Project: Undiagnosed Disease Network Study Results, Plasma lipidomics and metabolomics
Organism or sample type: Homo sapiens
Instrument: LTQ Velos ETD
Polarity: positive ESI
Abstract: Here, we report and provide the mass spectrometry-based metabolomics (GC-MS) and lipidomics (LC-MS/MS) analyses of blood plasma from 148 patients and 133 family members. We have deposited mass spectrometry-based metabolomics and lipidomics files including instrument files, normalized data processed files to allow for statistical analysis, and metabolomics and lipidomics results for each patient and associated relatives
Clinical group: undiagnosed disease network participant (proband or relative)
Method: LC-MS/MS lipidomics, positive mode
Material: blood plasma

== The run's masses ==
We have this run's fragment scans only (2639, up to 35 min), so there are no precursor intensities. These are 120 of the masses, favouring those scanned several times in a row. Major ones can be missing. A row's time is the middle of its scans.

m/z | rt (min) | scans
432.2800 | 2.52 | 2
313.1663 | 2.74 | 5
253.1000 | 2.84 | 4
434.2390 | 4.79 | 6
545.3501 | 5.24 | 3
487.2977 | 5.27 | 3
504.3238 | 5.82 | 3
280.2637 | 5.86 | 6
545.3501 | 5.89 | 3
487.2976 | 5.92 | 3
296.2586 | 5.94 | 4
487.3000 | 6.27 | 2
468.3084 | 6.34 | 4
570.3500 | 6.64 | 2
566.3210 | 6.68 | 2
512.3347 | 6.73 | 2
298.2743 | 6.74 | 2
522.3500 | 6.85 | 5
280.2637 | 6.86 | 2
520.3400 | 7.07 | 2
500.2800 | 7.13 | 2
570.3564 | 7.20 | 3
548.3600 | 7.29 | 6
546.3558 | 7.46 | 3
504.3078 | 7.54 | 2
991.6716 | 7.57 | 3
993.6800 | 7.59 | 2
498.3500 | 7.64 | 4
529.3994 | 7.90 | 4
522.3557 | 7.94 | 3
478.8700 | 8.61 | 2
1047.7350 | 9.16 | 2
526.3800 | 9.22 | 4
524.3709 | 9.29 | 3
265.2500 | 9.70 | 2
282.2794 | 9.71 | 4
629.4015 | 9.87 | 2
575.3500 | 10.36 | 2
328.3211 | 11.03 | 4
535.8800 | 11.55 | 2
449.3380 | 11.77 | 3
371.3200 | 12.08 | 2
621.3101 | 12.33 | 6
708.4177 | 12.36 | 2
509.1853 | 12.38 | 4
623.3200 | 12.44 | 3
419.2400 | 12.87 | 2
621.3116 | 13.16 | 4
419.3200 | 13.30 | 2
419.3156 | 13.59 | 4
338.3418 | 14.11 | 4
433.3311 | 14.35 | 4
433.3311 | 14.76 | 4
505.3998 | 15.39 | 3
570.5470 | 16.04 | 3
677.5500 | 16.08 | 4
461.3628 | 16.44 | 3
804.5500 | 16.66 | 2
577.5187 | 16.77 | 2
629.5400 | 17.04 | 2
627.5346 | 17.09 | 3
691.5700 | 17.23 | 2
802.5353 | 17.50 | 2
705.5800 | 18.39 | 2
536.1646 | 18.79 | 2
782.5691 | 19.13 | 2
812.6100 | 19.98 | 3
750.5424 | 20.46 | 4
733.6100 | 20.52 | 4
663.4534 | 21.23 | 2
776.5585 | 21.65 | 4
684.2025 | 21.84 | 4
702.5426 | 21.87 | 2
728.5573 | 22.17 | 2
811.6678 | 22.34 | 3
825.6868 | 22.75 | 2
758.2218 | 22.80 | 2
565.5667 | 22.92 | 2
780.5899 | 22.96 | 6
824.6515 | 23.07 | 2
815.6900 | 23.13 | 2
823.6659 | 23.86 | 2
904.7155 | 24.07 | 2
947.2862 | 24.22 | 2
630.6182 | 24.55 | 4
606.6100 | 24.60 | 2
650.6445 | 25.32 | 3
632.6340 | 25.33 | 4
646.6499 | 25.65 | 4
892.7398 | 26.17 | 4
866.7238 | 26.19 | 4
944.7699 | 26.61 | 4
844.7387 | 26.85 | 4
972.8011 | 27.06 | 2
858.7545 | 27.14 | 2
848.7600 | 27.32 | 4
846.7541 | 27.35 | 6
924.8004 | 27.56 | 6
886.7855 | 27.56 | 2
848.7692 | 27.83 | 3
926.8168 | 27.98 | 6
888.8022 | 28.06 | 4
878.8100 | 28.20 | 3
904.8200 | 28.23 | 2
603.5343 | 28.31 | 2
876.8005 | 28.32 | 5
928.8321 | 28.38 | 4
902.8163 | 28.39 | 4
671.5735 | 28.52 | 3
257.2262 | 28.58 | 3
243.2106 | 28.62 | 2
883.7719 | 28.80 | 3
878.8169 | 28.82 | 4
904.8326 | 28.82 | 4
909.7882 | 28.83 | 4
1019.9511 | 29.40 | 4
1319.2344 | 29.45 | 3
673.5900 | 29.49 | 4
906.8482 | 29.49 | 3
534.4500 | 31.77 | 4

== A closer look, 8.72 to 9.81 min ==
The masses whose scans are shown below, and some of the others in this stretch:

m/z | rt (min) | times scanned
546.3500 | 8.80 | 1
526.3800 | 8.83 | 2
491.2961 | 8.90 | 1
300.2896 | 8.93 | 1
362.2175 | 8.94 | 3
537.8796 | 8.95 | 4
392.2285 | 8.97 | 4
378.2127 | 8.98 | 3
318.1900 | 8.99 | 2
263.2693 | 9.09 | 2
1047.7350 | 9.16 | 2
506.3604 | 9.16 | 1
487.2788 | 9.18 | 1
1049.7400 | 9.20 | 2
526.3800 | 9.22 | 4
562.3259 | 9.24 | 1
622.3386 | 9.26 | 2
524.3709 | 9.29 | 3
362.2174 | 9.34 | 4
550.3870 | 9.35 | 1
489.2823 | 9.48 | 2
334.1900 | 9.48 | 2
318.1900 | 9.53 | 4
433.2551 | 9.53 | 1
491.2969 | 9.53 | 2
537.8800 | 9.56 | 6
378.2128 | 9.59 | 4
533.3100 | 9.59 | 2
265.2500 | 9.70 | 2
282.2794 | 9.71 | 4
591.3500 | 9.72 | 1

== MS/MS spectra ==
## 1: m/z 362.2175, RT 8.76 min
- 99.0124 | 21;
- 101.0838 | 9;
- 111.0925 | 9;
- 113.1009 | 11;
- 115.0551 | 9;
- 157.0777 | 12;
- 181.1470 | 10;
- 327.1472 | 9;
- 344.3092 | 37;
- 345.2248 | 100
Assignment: Ion formula C17H32NO7+; adduct and structure open. A better scan would help confirm this.

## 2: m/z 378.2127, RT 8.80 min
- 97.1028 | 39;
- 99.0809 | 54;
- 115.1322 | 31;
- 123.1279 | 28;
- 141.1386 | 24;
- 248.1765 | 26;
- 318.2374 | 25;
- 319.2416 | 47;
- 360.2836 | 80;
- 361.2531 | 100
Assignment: Low-mass fragments fit 141.1386 C8H17N2+, 99.0809 C6H11O+.

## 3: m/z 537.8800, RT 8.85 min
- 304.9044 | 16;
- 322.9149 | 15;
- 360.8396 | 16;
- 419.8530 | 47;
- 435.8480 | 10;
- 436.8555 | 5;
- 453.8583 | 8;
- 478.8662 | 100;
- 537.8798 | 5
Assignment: Reads as inorganic or metal-containing ion. Confidence 0.80.

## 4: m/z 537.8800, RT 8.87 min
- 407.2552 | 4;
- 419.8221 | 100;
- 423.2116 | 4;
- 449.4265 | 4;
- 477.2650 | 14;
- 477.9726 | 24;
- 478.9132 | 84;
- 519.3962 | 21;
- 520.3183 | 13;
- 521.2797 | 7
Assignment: Reads as inorganic or metal-containing ion. A better scan would help confirm this. Confidence 0.78.

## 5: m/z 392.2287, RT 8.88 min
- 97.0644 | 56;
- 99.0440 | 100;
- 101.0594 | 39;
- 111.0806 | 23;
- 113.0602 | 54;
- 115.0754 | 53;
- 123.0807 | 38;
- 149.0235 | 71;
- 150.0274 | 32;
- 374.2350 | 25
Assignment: Low-mass fragments fit 123.0807 C8H11O+, 115.0754 C6H11O2+, 113.0602 C6H9O2+, 111.0806 C7H11O+, 99.0440 C5H7O2+.

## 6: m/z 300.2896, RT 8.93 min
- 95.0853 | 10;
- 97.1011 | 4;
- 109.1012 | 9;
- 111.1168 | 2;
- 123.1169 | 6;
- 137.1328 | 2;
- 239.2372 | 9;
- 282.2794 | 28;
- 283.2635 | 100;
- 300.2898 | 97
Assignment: Likely Palmitoylethanolamide, CCCCCCCCCCCCCCCC(=O)NCCO or a close isomer (C18H37NO2, [M+H]+). Confidence 0.75.
Assigned peaks: 95.0853 C7H11+ | 109.1012 C8H13+ | 123.1169 C9H15+ | 239.2372 C16H31O+ | 282.2794 C18H36NO+ | 283.2635 C18H35O2+ | 300.2898 C18H38NO2+ precursor

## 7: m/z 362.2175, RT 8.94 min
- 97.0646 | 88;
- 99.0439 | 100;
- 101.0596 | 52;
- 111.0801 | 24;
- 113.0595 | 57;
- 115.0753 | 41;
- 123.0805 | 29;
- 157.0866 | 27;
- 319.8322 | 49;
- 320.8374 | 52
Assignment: C17H32NO7+; most likely C17H28O7 as [M+NH4]+. No structure assigned. Confidence 0.77.
Assigned peaks: 97.0646 C6H9O+ | 99.0439 C5H7O2+ | 101.0596 C5H9O2+ | 111.0801 C7H11O+ | 113.0595 C6H9O2+ | 115.0753 C6H11O2+ | 123.0805 C8H11O+ | 157.0866 C8H13O3+

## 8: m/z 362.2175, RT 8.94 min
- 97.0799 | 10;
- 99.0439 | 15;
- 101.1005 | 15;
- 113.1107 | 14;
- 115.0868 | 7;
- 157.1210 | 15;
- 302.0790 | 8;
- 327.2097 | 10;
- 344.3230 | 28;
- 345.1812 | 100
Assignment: Low-mass fragments fit 115.0868 C5H11N2O+, 99.0439 C5H7O2+.

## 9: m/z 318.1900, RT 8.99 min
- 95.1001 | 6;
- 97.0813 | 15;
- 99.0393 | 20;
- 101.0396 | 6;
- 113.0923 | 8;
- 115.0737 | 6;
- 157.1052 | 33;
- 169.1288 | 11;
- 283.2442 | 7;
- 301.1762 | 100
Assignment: Ion formula C15H28NO6+; adduct and structure open. A better scan would help confirm this. Much of the strong signal is not assigned to this ion.

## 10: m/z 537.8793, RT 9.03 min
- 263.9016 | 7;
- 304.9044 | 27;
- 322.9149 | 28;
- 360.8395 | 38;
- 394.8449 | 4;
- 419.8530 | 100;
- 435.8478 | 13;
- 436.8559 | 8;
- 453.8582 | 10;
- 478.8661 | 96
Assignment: Reads as inorganic or metal-containing ion. Confidence 0.80.

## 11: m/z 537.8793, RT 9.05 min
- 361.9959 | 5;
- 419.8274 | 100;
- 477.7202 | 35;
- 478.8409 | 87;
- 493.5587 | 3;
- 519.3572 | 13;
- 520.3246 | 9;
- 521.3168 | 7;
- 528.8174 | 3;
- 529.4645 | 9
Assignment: Reads as inorganic or metal-containing ion. A better scan would help confirm this. Confidence 0.78.

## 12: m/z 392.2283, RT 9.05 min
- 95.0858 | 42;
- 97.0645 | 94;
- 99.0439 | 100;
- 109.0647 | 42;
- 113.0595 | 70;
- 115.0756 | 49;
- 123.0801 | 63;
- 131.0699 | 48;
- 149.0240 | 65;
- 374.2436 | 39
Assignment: Tentative formulas, best first: C18H34NO8+ 0.63. Top candidate: [M+NH4]+ of C18H30O8. If C18H34NO8+: fragments: 149.0240 C8H5O3+, 131.0699 C6H11O3+, 123.0801 C8H11O+, 115.0756 C6H11O2+, 113.0595 C6H9O2+, 109.0647 C7H9O+, 99.0439 C5H7O2+, 97.0645 C6H9O+, 95.0858 C7H11+.

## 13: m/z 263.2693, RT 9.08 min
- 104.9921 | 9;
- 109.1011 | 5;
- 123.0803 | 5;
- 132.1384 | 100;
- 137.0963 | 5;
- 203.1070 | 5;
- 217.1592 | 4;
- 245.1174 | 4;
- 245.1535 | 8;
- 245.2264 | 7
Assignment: Ion formula probably C14H35N2O2+. Confidence 0.74.
Assigned peaks: 109.1011 C8H13+ | 132.1384 C7H18NO+

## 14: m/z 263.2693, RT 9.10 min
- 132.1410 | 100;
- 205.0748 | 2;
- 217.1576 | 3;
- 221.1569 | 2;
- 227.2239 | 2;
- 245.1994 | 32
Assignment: Ion formula probably C14H35N2O2+. A better scan would help confirm this. Much of the strong signal is not assigned to this ion.

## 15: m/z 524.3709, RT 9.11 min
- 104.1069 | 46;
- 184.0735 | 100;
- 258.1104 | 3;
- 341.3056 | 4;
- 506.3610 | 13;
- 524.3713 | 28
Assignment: Lipid: LPC 18:0 (C26H54NO7P, [M+H]+).
Assigned peaks: 104.1069 C5H14NO+ | 184.0735 C5H15NO4P+ | 506.3610 C26H53NO6P+ | 524.3713 C26H55NO7P+ precursor

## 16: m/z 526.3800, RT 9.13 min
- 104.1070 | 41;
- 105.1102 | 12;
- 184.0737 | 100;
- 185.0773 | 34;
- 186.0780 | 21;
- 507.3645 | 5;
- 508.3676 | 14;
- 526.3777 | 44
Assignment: Ion formula probably C26H55NO7P+. What was isolated is the M+2 isotope of that ion. Confidence 0.71.

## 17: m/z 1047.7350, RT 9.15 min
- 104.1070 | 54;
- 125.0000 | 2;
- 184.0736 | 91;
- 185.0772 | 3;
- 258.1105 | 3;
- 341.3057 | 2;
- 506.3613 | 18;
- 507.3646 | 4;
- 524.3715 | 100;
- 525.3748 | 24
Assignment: Ion formula C52H109N2O14P2+; adduct and structure open. Confidence 0.99. Class: Glycerophospholipids.
Assigned peaks: 104.1070 C5H14NO+ | 184.0736 C5H15NO4P+

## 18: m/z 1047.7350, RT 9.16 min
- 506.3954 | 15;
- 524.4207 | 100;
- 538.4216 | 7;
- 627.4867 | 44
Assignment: Ion formula C52H109N2O14P2+; adduct and structure open. A better scan would help confirm this. Much of the strong signal is not assigned to this ion.

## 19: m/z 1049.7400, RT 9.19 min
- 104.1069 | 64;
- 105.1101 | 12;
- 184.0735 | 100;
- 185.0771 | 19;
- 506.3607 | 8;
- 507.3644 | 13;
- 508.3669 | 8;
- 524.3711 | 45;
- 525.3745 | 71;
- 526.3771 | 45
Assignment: Ion formula C52H109N2O14P2+; adduct and structure open. What was isolated is the M+2 isotope of that ion.

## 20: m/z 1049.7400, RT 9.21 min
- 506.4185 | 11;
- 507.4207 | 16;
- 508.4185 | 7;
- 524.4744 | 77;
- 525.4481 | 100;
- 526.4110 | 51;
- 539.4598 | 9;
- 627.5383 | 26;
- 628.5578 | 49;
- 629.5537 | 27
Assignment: Ion formula C52H109N2O14P2+; adduct and structure open. What was isolated is the M+2 isotope of that ion.

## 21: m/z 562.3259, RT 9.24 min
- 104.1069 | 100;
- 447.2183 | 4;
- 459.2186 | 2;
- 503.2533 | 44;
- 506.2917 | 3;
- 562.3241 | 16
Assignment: Comes out with scan 15, and the two masses fit one molecule, C26H54NO7P, as [M+H]+ there and [M+K]+ here. Tentatively the lipid LPC 18:0 (C26H54NO7P, [M+K]+). Confidence 0.69.
Assigned peaks: 104.1069 C5H14NO+ | 503.2533 C23H45KO7P+ | 562.3241 C26H54KNO7P+ precursor

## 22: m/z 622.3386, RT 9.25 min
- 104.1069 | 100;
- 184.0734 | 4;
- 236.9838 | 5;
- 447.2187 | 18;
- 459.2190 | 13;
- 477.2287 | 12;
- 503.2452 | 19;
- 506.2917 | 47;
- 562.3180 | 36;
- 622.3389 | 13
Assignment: Precursor loses C2H4O2 to 562.3180. Low-mass fragments fit 104.1069 C5H14NO+. Possible markers: 104.1069 (choline).

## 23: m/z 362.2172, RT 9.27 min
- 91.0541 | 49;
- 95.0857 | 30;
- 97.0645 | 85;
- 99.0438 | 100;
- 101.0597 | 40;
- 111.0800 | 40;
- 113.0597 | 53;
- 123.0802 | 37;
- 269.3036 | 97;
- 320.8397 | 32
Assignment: C17H32NO7+; most likely C17H28O7 as [M+NH4]+. No structure assigned. A better scan would help confirm this. Confidence 0.75.
Assigned peaks: 91.0541 C7H7+ | 95.0857 C7H11+ | 97.0645 C6H9O+ | 99.0438 C5H7O2+ | 101.0597 C5H9O2+ | 111.0800 C7H11O+ | 113.0597 C6H9O2+ | 123.0802 C8H11O+

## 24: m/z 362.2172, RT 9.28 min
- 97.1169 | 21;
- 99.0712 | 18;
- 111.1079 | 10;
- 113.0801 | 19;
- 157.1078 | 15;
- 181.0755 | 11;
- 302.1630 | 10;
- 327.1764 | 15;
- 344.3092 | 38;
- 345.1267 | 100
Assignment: Ion formula C17H32NO7+; adduct and structure open. A better scan would help confirm this.

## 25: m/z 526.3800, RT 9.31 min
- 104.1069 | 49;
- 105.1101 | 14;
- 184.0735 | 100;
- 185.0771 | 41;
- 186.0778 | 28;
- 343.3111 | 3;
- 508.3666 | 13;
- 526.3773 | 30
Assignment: Ion formula probably C26H55NO7P+. What was isolated is the M+2 isotope of that ion. Confidence 0.80.

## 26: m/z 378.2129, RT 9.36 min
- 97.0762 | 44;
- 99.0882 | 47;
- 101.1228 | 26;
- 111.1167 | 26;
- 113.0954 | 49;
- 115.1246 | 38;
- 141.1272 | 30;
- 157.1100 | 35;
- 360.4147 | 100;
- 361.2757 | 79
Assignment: Low-mass fragments fit 141.1272 C9H17O+, 111.1167 C8H15+, 97.0762 C5H9N2+.

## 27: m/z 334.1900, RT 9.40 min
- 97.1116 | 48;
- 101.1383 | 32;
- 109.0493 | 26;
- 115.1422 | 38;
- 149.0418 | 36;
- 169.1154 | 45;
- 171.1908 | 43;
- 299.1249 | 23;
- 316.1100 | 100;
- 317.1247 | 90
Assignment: Low-mass fragments fit 109.0493 C3H9O4+.

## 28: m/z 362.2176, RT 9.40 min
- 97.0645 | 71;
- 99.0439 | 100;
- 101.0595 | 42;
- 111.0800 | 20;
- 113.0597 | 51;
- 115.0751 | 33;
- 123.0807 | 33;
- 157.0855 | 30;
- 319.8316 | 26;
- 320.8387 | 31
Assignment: C17H32NO7+; most likely C17H28O7 as [M+NH4]+. No structure assigned. Confidence 0.77.
Assigned peaks: 97.0645 C6H9O+ | 99.0439 C5H7O2+ | 101.0595 C5H9O2+ | 111.0800 C7H11O+ | 113.0597 C6H9O2+ | 115.0751 C6H11O2+ | 123.0807 C8H11O+ | 157.0855 C8H13O3+

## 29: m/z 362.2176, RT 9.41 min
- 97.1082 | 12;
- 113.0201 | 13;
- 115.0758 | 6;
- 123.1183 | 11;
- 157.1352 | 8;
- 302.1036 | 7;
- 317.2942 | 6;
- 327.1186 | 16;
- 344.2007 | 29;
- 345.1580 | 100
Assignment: Ion formula C17H32NO7+; adduct and structure open. A better scan would help confirm this.

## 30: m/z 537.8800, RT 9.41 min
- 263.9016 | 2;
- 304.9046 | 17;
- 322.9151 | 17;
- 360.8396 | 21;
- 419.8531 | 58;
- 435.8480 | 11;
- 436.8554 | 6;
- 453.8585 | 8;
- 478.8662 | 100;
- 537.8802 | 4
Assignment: Reads as inorganic or metal-containing ion. Confidence 0.80.

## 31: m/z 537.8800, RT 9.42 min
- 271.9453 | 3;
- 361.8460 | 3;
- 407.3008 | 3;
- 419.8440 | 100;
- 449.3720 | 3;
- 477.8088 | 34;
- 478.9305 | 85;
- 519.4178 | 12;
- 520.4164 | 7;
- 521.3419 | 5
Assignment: Reads as inorganic or metal-containing ion. Confidence 0.80.

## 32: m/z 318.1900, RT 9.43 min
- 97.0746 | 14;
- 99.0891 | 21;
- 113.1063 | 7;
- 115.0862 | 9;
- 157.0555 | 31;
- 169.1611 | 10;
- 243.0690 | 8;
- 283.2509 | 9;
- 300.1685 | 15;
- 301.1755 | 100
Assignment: Ion formula C15H28NO6+; adduct and structure open. A better scan would help confirm this. Much of the strong signal is not assigned to this ion.

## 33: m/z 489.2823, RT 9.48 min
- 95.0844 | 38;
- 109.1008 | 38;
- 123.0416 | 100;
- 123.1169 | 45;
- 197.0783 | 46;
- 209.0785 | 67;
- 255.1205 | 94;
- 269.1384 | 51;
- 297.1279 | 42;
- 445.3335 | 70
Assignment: Ion formula probably C26H42NaO7+. Confidence 0.56.
Assigned peaks: 109.1008 C8H13+ | 123.0416 C5H8NaO2+ | 123.1169 C9H15+ | 197.0783 C8H14NaO4+ | 209.0785 C9H14NaO4+ | 255.1205 C11H20NaO5+ | 269.1384 C14H21O5+

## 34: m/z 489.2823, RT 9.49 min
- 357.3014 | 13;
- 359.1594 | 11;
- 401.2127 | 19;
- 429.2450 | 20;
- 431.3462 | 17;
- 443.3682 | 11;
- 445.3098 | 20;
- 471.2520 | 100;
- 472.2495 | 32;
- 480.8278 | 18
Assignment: Ion formula probably C26H42NaO7+. A better scan would help confirm this.

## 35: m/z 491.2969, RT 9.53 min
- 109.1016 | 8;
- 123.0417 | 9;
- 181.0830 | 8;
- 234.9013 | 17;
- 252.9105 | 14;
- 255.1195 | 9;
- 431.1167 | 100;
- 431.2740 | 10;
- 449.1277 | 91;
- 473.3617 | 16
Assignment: Low-mass fragments fit 109.1016 C8H13+.

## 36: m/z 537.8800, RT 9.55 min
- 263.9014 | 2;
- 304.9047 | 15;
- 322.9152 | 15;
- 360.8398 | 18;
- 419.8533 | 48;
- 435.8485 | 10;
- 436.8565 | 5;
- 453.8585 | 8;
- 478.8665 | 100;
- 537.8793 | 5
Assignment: Reads as inorganic or metal-containing ion. Confidence 0.80.

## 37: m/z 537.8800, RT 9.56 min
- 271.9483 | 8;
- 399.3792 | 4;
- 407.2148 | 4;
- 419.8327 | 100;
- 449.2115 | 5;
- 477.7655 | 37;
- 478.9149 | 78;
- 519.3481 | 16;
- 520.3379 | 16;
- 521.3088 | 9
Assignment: Reads as inorganic or metal-containing ion. A better scan would help confirm this. Confidence 0.78.

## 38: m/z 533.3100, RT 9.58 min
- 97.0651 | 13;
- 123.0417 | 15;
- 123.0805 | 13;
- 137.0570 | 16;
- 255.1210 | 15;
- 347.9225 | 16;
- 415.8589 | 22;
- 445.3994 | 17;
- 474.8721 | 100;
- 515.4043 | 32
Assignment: Ion formula probably C30H45O8+. A better scan would help confirm this.

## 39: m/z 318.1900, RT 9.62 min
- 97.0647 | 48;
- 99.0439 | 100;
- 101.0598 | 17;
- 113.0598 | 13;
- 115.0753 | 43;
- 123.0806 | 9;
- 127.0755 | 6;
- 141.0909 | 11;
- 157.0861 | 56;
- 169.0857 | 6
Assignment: C15H28NO6+; most likely C15H24O6 as [M+NH4]+. No structure assigned. Confidence 0.87.
Chance of each structure for C15H24O6 [M+NH4]+: 0.11 CC=COC1C(C2COC(C)(C)O2)OC2OC(C)(C)OC21 | 0.89 something else
Assigned peaks: 97.0647 C6H9O+ | 99.0439 C5H7O2+ | 101.0598 C5H9O2+ | 113.0598 C6H9O2+ | 115.0753 C6H11O2+ | 123.0806 C8H11O+ | 127.0755 C7H11O2+ | 141.0909 C8H13O2+ | 157.0861 C8H13O3+ | 169.0857 C9H13O3+

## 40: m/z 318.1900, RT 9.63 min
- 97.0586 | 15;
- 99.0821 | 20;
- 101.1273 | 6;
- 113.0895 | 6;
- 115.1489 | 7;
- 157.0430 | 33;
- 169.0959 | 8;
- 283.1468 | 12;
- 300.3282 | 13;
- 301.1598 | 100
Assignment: Ion formula probably C15H28NO6+. A better scan would help confirm this.

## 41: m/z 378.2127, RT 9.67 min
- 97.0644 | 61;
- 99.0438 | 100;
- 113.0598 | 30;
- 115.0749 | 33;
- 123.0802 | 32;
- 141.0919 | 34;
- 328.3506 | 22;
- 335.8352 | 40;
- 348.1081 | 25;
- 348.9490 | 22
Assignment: Ion formula probably C17H32NO8+. A better scan would help confirm this. Confidence 0.69.
Assigned peaks: 97.0644 C6H9O+ | 99.0438 C5H7O2+ | 113.0598 C6H9O2+ | 115.0749 C6H11O2+ | 123.0802 C8H11O+ | 141.0919 C8H13O2+

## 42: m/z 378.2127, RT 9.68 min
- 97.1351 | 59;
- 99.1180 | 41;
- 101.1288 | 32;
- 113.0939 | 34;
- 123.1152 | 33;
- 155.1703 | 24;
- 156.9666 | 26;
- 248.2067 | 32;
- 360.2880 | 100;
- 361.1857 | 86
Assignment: Ion formula probably C17H32NO8+. A better scan would help confirm this.

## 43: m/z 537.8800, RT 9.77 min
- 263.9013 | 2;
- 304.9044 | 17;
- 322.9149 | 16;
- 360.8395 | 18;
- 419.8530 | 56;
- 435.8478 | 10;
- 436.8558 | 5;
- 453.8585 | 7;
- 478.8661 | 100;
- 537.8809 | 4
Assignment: Reads as inorganic or metal-containing ion. Confidence 0.80.

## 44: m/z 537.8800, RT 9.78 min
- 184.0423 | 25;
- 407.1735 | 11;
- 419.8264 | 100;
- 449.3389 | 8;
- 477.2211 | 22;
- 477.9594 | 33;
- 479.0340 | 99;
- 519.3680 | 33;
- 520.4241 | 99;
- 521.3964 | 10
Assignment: Reads as inorganic or metal-containing ion. A better scan would help confirm this. Confidence 0.78.

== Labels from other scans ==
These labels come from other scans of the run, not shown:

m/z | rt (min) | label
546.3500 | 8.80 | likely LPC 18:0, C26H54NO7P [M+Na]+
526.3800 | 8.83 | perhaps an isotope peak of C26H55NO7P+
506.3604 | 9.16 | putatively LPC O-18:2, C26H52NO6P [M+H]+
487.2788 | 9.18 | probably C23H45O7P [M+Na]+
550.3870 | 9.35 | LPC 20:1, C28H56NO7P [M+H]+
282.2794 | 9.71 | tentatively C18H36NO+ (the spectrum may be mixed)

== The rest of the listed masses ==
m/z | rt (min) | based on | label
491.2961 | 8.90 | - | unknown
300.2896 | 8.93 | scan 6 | likely Palmitoylethanolamide or an isomer, C18H37NO2 [M+H]+
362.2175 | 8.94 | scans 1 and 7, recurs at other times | probably C17H28O7 [M+NH4]+ (perhaps background, or a peak's tail)
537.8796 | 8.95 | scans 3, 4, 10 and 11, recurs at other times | probably an inorganic or metal-containing ion (perhaps background, or a peak's tail)
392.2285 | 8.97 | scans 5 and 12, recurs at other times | unknown (perhaps background, or a peak's tail)
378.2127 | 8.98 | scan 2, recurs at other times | unknown (perhaps background, or a peak's tail)
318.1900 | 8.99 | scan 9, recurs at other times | probably C15H28NO6+ (the spectrum may be mixed) (perhaps background, or a peak's tail)
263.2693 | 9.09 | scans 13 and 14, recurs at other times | tentatively C14H35N2O2+ (perhaps background, or a peak's tail)
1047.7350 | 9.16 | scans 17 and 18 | C52H109N2O14P2+
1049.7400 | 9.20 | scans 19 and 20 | perhaps an isotope peak of C52H109N2O14P2+
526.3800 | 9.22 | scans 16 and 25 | perhaps an isotope peak of C26H55NO7P+
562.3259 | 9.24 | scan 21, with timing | probably [M+K]+ of the molecule that gives 524.3709 (LPC 18:0)
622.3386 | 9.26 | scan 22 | unknown
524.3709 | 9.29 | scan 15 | LPC 18:0, C26H54NO7P [M+H]+
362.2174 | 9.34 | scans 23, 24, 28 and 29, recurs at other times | probably C17H28O7 [M+NH4]+ (perhaps background, or a peak's tail)
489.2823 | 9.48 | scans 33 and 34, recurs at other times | tentatively C26H42NaO7+ (perhaps background, or a peak's tail)
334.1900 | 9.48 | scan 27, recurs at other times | unknown (perhaps background, or a peak's tail)
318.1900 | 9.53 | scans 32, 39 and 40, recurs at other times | probably C15H24O6 [M+NH4]+ (perhaps background, or a peak's tail)
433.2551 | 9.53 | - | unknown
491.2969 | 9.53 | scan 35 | unknown
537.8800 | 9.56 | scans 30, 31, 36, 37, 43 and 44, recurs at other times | probably an inorganic or metal-containing ion (perhaps background, or a peak's tail)
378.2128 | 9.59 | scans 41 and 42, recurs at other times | tentatively C17H32NO8+ (perhaps background, or a peak's tail)
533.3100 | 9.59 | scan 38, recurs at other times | tentatively C30H45O8+ (perhaps background, or a peak's tail)
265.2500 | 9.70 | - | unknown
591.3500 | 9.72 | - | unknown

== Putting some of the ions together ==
- At 9.29 min, 2 masses probably come from one molecule, LPC 18:0 (C26H54NO7P): 524.3709 [M+H]+ and 562.3259 [M+K]+.